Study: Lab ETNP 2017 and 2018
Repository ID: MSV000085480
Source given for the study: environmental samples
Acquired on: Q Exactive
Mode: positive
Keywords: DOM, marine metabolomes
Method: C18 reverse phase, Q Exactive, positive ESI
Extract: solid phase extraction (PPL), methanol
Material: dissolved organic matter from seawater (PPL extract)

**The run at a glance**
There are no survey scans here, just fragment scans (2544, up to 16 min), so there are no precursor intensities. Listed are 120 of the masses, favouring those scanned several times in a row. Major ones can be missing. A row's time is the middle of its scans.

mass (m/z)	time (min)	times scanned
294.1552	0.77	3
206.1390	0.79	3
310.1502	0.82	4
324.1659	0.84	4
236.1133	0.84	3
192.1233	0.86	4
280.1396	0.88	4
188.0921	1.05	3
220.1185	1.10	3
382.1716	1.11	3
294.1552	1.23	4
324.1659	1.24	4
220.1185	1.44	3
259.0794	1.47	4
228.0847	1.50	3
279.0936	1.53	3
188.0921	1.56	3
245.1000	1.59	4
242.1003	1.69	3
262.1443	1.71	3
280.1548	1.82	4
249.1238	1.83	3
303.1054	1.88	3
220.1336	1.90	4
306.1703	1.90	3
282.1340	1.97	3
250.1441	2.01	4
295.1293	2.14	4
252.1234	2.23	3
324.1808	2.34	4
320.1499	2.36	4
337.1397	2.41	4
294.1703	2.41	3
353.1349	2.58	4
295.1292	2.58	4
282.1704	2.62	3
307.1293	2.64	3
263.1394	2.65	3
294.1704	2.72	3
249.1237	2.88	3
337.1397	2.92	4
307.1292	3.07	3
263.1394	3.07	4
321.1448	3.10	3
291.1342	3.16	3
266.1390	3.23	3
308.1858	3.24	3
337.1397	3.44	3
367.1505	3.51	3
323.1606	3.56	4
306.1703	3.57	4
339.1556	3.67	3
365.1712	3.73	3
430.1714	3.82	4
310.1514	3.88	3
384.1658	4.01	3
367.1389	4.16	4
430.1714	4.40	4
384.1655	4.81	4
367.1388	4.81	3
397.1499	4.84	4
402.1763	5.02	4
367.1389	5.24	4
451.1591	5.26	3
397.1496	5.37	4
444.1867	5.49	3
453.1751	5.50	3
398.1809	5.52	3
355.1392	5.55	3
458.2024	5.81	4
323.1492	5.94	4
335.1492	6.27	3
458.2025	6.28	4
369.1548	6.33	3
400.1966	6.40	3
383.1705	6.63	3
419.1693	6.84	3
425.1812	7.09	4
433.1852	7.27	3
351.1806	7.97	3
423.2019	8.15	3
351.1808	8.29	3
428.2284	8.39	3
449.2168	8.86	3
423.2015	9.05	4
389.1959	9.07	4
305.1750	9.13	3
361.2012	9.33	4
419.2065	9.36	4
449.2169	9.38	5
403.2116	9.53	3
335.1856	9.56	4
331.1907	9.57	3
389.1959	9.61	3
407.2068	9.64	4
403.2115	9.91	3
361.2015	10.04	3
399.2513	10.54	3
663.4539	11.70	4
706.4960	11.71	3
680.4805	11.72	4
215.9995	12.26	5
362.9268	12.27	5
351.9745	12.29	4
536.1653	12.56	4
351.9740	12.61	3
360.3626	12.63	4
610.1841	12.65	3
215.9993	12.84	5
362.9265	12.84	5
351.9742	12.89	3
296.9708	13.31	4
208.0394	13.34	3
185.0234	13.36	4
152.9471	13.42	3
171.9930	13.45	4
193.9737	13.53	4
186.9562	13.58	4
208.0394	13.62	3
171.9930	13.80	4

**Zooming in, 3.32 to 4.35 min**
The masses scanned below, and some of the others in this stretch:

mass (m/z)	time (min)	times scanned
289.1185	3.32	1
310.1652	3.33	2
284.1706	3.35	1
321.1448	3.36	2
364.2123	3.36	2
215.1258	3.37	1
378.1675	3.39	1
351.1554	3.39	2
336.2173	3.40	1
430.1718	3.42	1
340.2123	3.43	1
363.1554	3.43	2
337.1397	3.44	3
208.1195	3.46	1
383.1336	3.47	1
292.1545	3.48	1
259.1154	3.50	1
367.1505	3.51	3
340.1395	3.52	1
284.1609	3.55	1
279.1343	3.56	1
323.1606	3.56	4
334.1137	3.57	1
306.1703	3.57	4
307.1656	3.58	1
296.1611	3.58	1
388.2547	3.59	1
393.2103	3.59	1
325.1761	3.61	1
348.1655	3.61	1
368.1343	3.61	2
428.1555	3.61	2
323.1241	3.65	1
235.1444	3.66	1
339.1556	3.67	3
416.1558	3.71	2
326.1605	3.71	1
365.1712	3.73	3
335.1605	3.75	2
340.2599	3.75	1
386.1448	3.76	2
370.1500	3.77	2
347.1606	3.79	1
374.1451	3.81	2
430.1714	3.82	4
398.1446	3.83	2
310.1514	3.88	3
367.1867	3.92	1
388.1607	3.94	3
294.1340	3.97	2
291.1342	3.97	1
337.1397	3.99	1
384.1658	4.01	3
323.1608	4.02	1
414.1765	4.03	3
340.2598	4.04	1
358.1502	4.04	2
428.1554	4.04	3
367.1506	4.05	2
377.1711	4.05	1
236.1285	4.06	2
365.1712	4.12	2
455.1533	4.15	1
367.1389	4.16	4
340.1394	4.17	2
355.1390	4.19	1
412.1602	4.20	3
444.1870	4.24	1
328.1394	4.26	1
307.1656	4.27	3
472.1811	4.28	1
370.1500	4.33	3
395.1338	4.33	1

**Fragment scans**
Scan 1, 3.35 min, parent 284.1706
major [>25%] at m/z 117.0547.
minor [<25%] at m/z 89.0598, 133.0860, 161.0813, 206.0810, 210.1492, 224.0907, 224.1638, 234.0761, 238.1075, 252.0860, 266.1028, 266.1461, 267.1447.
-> Tentatively COC(=O)COCCOCCOCCOCCO (C11H22O7, [M+NH4]+). Confidence 0.67.
Chance of each structure for C11H22O7 [M+NH4]+: 67% COC(=O)COCCOCCOCCOCCO; 33% other
Peak formulas, by exact mass: 267.1447 C11H23O7+ loss of NH3; 133.0860 C6H13O3+; 117.0547 C5H9O3+; 89.0598 C4H9O2+

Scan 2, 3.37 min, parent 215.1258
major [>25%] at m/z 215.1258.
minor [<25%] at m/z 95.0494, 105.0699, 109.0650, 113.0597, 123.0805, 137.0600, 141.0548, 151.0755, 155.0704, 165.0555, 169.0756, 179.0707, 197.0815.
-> Best ion formula, uncertain: C9H20NaO4+. Another ion of the same compound would help confirm this.

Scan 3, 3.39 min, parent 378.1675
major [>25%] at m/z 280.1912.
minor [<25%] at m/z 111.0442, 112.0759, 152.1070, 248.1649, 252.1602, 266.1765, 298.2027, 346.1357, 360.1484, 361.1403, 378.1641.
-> Ranked ion formulas (unconfirmed): C16H29NO7P+ 0.10. Precursor loses H3PO4 to 280.1912. Small ions: 112.0759 C6H10NO+.

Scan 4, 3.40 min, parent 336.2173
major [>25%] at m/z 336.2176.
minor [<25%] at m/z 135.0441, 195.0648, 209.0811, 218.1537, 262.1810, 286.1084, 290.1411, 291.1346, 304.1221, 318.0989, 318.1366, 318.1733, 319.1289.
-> No confident match or formula.

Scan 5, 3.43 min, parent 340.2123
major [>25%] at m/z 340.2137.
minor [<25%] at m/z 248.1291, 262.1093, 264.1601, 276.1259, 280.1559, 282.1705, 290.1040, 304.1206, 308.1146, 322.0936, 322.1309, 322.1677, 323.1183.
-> Best ion formula, uncertain: C18H30NO5+. Another ion of the same compound would help confirm this.

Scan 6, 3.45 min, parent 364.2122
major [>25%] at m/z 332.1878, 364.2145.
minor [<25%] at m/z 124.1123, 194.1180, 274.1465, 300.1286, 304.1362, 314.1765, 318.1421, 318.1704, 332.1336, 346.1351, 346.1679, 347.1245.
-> Likely formula C20H29NO5 ([M+H]+, ion C20H30NO5+).

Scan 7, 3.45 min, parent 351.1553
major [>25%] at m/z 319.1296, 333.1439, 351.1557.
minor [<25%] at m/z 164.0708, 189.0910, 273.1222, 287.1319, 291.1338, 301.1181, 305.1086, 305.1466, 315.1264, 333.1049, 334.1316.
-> Best ion formula, uncertain: C17H23N2O6+. Confidence 0.85.
Peak formulas, by exact mass: 351.1557 C17H23N2O6+ precursor; 333.1439 C17H21N2O5+ loss of H2O; 319.1296 C16H19N2O5+ loss of CH4O; 301.1181 C16H17N2O4+; 291.1338 C15H19N2O4+ loss of C2H4O2; 273.1222 C12H19NO6+•; 189.0910 C12H13O2+; 164.0708 C9H10NO2+

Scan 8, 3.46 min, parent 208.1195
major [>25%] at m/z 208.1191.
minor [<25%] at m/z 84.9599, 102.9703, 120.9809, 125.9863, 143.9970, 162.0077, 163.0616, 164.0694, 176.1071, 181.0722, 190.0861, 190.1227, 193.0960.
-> The ion is C9H14N5O+. Another ion of the same compound would help confirm this.

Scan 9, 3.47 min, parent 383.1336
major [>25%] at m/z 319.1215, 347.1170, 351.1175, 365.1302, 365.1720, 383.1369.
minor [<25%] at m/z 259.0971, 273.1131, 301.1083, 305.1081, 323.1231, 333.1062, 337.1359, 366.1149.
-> No annotation.

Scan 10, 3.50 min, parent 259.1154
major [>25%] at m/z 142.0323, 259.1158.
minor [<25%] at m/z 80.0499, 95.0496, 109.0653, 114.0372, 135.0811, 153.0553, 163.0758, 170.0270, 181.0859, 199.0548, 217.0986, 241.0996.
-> The ion is C10H20NaO6+. Another ion of the same compound would help confirm this.

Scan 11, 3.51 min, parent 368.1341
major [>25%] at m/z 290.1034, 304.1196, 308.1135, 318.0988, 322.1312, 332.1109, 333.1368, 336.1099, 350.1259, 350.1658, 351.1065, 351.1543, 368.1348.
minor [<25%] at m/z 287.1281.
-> Best ion formula, uncertain: C17H22NO8+.

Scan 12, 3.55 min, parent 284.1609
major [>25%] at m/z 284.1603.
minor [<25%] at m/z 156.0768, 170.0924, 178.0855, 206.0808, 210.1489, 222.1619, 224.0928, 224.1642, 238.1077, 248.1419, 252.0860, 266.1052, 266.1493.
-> Best ion formula, uncertain: C13H22N3O4+. Confidence 0.85.
Peak formulas, by exact mass: 284.1603 C13H22N3O4+ precursor; 266.1493 C13H20N3O3+ loss of H2O; 238.1077 C12H16NO4+ loss of CH6N2; 224.0928 C11H14NO4+ loss of C2H8N2; 210.1489 C12H20NO2+ loss of CH2N2O2; 206.0808 C11H12NO3+; 170.0924 C7H12N3O2+; 156.0768 C6H10N3O2+

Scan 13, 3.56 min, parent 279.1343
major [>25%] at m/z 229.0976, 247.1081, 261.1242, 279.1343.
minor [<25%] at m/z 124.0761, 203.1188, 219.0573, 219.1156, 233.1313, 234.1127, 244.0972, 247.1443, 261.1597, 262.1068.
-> The ion is C14H19N2O4+. This scan alone may not settle the call. Confidence 0.93.
Peak formulas, by exact mass: 279.1343 C14H19N2O4+ precursor; 262.1068 C14H16NO4+ loss of NH3; 261.1242 C14H17N2O3+ loss of H2O; 247.1081 C13H15N2O3+ loss of CH4O; 244.0972 C14H14NO3+ loss of H2O + NH3; 234.1127 C13H16NO3+ loss of CH3NO; 229.0976 C13H13N2O2+; 203.1188 C12H15N2O+ loss of C2H4O3; 124.0761 C7H10NO+

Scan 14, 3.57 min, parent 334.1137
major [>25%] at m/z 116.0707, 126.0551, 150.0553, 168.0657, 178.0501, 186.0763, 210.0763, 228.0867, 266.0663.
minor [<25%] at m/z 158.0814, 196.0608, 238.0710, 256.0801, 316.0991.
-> Likely formula C13H19NO9 ([M+H]+, ion C13H20NO9+). Confidence 0.85.
Peak formulas, by exact mass: 266.0663 C12H12NO6+; 238.0710 C11H12NO5+; 228.0867 C10H14NO5+; 210.0763 C10H12NO4+; 196.0608 C9H10NO4+; 186.0763 C8H12NO4+; 178.0501 C9H8NO3+; 168.0657 C8H10NO3+; 158.0814 C7H12NO3+; 150.0553 C8H8NO2+; 126.0551 C6H8NO2+; 116.0707 C5H10NO2+

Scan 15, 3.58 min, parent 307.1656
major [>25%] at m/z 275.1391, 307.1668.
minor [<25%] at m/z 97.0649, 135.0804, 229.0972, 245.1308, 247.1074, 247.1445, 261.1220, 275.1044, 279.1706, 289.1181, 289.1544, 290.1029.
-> Best ion formula, uncertain: C16H23N2O4+. Confidence 0.75.
Peak formulas, by exact mass: 307.1668 C16H23N2O4+ precursor; 289.1544 C16H21N2O3+ loss of H2O; 279.1706 C15H23N2O3+ loss of CO; 275.1391 C15H19N2O3+ loss of CH4O; 247.1445 C14H19N2O2+ loss of C2H4O2; 247.1074 C13H15N2O3+ loss of C3H8O; 229.0972 C13H13N2O2+; 135.0804 C9H11O+; 97.0649 C6H9O+

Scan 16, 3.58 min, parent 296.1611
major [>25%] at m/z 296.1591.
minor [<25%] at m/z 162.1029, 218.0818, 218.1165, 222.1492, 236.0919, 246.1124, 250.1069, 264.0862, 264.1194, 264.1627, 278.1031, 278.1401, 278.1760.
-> Small ions: 162.1029 C9H12N3+.

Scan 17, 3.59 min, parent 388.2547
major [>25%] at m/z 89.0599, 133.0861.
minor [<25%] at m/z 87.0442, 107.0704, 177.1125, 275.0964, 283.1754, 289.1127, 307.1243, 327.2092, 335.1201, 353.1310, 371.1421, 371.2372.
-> Likely Octaethylene glycol, OCCOCCOCCOCCOCCOCCOCCOCCO (C16H34O9, [M+NH4]+). Confidence 0.87. Class: Organooxygen compounds.
Chance of each structure for C16H34O9 [M+NH4]+: 87% Octaethylene glycol, OCCOCCOCCOCCOCCOCCOCCOCCO; 13% other
Peak formulas, by exact mass: 177.1125 C8H17O4+ from *CCOCCOCCOCCO; 133.0861 C6H13O3+ from *CCOCCOCCO; 89.0599 C4H9O2+ from *CCOCCO

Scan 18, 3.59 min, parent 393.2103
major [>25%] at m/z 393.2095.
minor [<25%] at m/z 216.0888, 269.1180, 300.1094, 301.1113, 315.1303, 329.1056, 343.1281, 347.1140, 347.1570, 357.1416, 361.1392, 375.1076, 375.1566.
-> Comes out with scan 17, and the two masses fit one molecule, C16H34O9, as [M+NH4]+ there and [M+Na]+ here. So this ion is probably C16H34NaO9+.

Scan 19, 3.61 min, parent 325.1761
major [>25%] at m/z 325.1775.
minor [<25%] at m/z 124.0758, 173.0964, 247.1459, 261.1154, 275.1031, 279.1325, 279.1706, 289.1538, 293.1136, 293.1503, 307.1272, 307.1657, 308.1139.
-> Best ion formula, uncertain: C16H25N2O5+. This scan alone may not settle the call. Confidence 0.89.
Peak formulas, by exact mass: 325.1775 C16H25N2O5+ precursor; 307.1657 C16H23N2O4+ loss of H2O; 293.1503 C15H21N2O4+ loss of CH4O; 279.1706 C15H23N2O3+ loss of CH2O2; 173.0964 C12H13O+; 124.0758 C7H10NO+

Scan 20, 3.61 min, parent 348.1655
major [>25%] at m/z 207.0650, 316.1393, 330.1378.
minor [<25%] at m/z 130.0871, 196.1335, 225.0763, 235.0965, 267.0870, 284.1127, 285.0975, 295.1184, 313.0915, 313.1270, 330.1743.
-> Best ion formula, uncertain: C15H26NO8+. Confidence 0.88.
Peak formulas, by exact mass: 316.1393 C14H22NO7+ loss of CH4O; 295.1184 C15H19O6+ loss of 2 H2O + NH3; 285.0975 C13H17O7+; 284.1127 C13H18NO6+; 267.0870 C13H15O6+; 235.0965 C13H15O4+; 196.1335 C11H18NO2+

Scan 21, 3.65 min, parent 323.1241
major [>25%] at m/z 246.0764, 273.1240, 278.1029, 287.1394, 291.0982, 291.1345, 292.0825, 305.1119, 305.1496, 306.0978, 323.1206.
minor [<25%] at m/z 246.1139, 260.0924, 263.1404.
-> The ion is C15H19N2O6+. This scan alone may not settle the call.

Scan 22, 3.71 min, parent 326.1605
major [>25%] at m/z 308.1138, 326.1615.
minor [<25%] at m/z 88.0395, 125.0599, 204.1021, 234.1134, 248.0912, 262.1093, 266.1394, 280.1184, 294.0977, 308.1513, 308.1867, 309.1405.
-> The ion is C16H24NO6+. Confidence 0.99.
Peak formulas, by exact mass: 326.1615 C16H24NO6+ precursor; 280.1184 C14H18NO5+ loss of C2H6O; 266.1394 C14H20NO4+ loss of C2H4O2; 248.0912 C13H14NO4+; 234.1134 C13H16NO3+ loss of C3H8O3; 204.1021 C12H14NO2+; 125.0599 C7H9O2+; 88.0395 C3H6NO2+

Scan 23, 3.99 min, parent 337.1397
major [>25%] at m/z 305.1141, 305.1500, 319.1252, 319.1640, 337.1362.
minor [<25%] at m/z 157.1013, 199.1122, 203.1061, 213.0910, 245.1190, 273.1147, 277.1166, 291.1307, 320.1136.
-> Best ion formula, uncertain: C16H21N2O6+. Confidence 0.76.
Peak formulas, by exact mass: 337.1362 C16H21N2O6+ precursor; 320.1136 C16H18NO6+ loss of NH3; 305.1141 C15H17N2O5+ loss of CH4O; 213.0910 C14H13O2+; 203.1061 C13H15O2+; 199.1122 C14H15O+; 157.1013 C12H13+

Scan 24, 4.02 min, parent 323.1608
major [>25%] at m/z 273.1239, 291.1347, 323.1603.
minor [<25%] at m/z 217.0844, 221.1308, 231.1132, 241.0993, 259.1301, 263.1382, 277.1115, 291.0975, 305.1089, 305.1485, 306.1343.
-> Best ion formula, uncertain: C16H23N2O5+. Confidence 0.81.
Peak formulas, by exact mass: 323.1603 C16H23N2O5+ precursor; 306.1343 C16H20NO5+ loss of NH3; 291.1347 C15H19N2O4+ loss of CH4O; 273.1239 C15H17N2O3+; 259.1301 C11H19N2O5+ loss of C5H4; 231.1132 C13H15N2O2+ loss of C3H8O3

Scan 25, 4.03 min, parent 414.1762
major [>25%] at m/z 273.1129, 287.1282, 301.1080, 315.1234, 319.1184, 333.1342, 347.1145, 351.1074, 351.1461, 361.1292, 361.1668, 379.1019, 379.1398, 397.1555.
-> Ranked ion formulas (unconfirmed): C19H28NO9+ 0.51. If right, neutral C19H24O9, [M+NH4]+. Assuming C19H28NO9+: assigned product ions: 379.1398 C19H23O8+, 361.1292 C19H21O7+, 351.1074 C17H19O8+, 347.1145 C18H19O7+, 333.1342 C18H21O6+, 319.1184 C17H19O6+, 315.1234 C18H19O5+, 301.1080 C17H17O5+, 287.1282 C17H19O4+, 273.1129 C16H17O4+. Precursor loses H2O + NH3 to 379.1398.

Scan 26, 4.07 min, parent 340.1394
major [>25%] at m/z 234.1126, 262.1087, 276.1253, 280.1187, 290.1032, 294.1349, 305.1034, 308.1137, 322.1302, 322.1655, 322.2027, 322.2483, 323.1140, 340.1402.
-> Likely formula C16H21NO7 ([M+H]+, ion C16H22NO7+). Confidence 0.77.
Peak formulas, by exact mass: 340.1402 C16H22NO7+ precursor; 323.1140 C16H19O7+ loss of NH3; 322.1302 C16H20NO6+ loss of H2O; 308.1137 C15H18NO6+ loss of CH4O; 305.1034 C16H17O6+ loss of H2O + NH3; 294.1349 C15H20NO5+ loss of CH2O2; 290.1032 C15H16NO5+; 280.1187 C14H18NO5+ loss of C2H4O2; 262.1087 C14H16NO4+ loss of C2H6O3; 234.1126 C13H16NO3+

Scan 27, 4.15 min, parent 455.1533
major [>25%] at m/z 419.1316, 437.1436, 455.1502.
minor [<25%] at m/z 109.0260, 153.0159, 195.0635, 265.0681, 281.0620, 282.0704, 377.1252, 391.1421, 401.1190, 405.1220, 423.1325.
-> Ranked ion formulas (unconfirmed): C20H22F3N4O5+ 0.20. Precursor loses H2O to 437.1436, 2 H2O to 419.1316.

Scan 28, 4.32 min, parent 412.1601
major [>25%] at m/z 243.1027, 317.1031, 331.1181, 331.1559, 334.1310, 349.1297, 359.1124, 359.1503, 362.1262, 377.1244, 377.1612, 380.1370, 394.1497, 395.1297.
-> Precursor loses H2O to 394.1497, H2O + NH3 to 377.1244.

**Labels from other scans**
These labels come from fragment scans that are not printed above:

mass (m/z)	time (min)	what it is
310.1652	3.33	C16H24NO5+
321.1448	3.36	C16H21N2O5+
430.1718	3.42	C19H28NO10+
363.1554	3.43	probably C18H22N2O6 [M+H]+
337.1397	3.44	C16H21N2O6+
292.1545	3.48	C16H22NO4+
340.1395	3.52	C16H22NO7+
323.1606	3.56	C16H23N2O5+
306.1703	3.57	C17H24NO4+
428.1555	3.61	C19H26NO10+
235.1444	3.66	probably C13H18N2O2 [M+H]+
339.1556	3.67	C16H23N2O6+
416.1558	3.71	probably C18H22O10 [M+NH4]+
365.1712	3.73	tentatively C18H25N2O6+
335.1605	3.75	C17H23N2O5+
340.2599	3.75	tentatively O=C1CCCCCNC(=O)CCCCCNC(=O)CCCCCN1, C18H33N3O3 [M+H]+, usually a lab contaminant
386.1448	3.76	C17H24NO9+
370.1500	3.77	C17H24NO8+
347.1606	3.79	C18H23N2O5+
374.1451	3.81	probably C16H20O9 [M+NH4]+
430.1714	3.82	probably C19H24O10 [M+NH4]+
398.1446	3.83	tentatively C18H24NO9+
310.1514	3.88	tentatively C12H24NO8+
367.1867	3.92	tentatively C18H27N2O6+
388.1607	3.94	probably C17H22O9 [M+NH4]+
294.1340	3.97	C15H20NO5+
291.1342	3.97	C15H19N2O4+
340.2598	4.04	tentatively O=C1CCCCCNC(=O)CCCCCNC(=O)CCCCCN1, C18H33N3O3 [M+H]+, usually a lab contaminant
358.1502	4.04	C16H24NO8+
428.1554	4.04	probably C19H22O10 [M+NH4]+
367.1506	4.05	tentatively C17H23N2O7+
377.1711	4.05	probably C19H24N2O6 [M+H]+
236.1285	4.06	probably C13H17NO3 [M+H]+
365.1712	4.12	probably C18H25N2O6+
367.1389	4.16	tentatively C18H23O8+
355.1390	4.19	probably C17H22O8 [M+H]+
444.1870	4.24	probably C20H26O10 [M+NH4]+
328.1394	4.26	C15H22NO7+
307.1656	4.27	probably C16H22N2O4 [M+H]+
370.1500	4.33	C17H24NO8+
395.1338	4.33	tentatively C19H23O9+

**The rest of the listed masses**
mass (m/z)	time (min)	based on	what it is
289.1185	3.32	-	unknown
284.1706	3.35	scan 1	tentatively COC(=O)COCCOCCOCCOCCO, C11H22O7 [M+NH4]+, usually a lab contaminant
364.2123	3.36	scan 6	probably C20H29NO5 [M+H]+
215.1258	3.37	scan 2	tentatively C9H20NaO4+
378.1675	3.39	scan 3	unknown
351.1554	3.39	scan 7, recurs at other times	tentatively C17H23N2O6+ (perhaps background, or a peak's tail)
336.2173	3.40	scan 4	unknown
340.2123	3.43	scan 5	tentatively C18H30NO5+
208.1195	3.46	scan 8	probably C9H14N5O+
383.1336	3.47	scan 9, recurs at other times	unknown (perhaps background, or a peak's tail)
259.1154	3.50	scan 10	probably C10H20NaO6+
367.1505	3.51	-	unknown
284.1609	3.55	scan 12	tentatively C13H22N3O4+
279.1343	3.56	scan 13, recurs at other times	probably C14H19N2O4+ (perhaps background, or a peak's tail)
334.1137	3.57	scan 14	probably C13H19NO9 [M+H]+
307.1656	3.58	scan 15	tentatively C16H23N2O4+
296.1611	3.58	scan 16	unknown
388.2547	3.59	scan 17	likely Octaethylene glycol, C16H34O9 [M+NH4]+, usually a lab contaminant
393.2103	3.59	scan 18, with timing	probably [M+Na]+ of the molecule that gives 388.2547 (likely Octaethylene glycol), usually a lab contaminant
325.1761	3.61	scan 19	tentatively C16H25N2O5+
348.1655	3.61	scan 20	tentatively C15H26NO8+
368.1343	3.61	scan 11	tentatively C17H22NO8+
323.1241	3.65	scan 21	probably C15H19N2O6+
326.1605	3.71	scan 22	C16H24NO6+
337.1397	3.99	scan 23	tentatively C16H21N2O6+
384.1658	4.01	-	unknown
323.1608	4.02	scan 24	tentatively C16H23N2O5+
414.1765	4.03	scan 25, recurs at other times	unknown (perhaps background, or a peak's tail)
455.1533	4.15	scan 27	unknown
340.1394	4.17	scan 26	probably C16H21NO7 [M+H]+
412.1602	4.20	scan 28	unknown
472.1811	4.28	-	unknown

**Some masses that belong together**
- At 3.59 min, 2 masses probably come from one molecule, likely Octaethylene glycol (C16H34O9), usually a lab contaminant: 388.2547 [M+NH4]+ and 393.2103 [M+Na]+.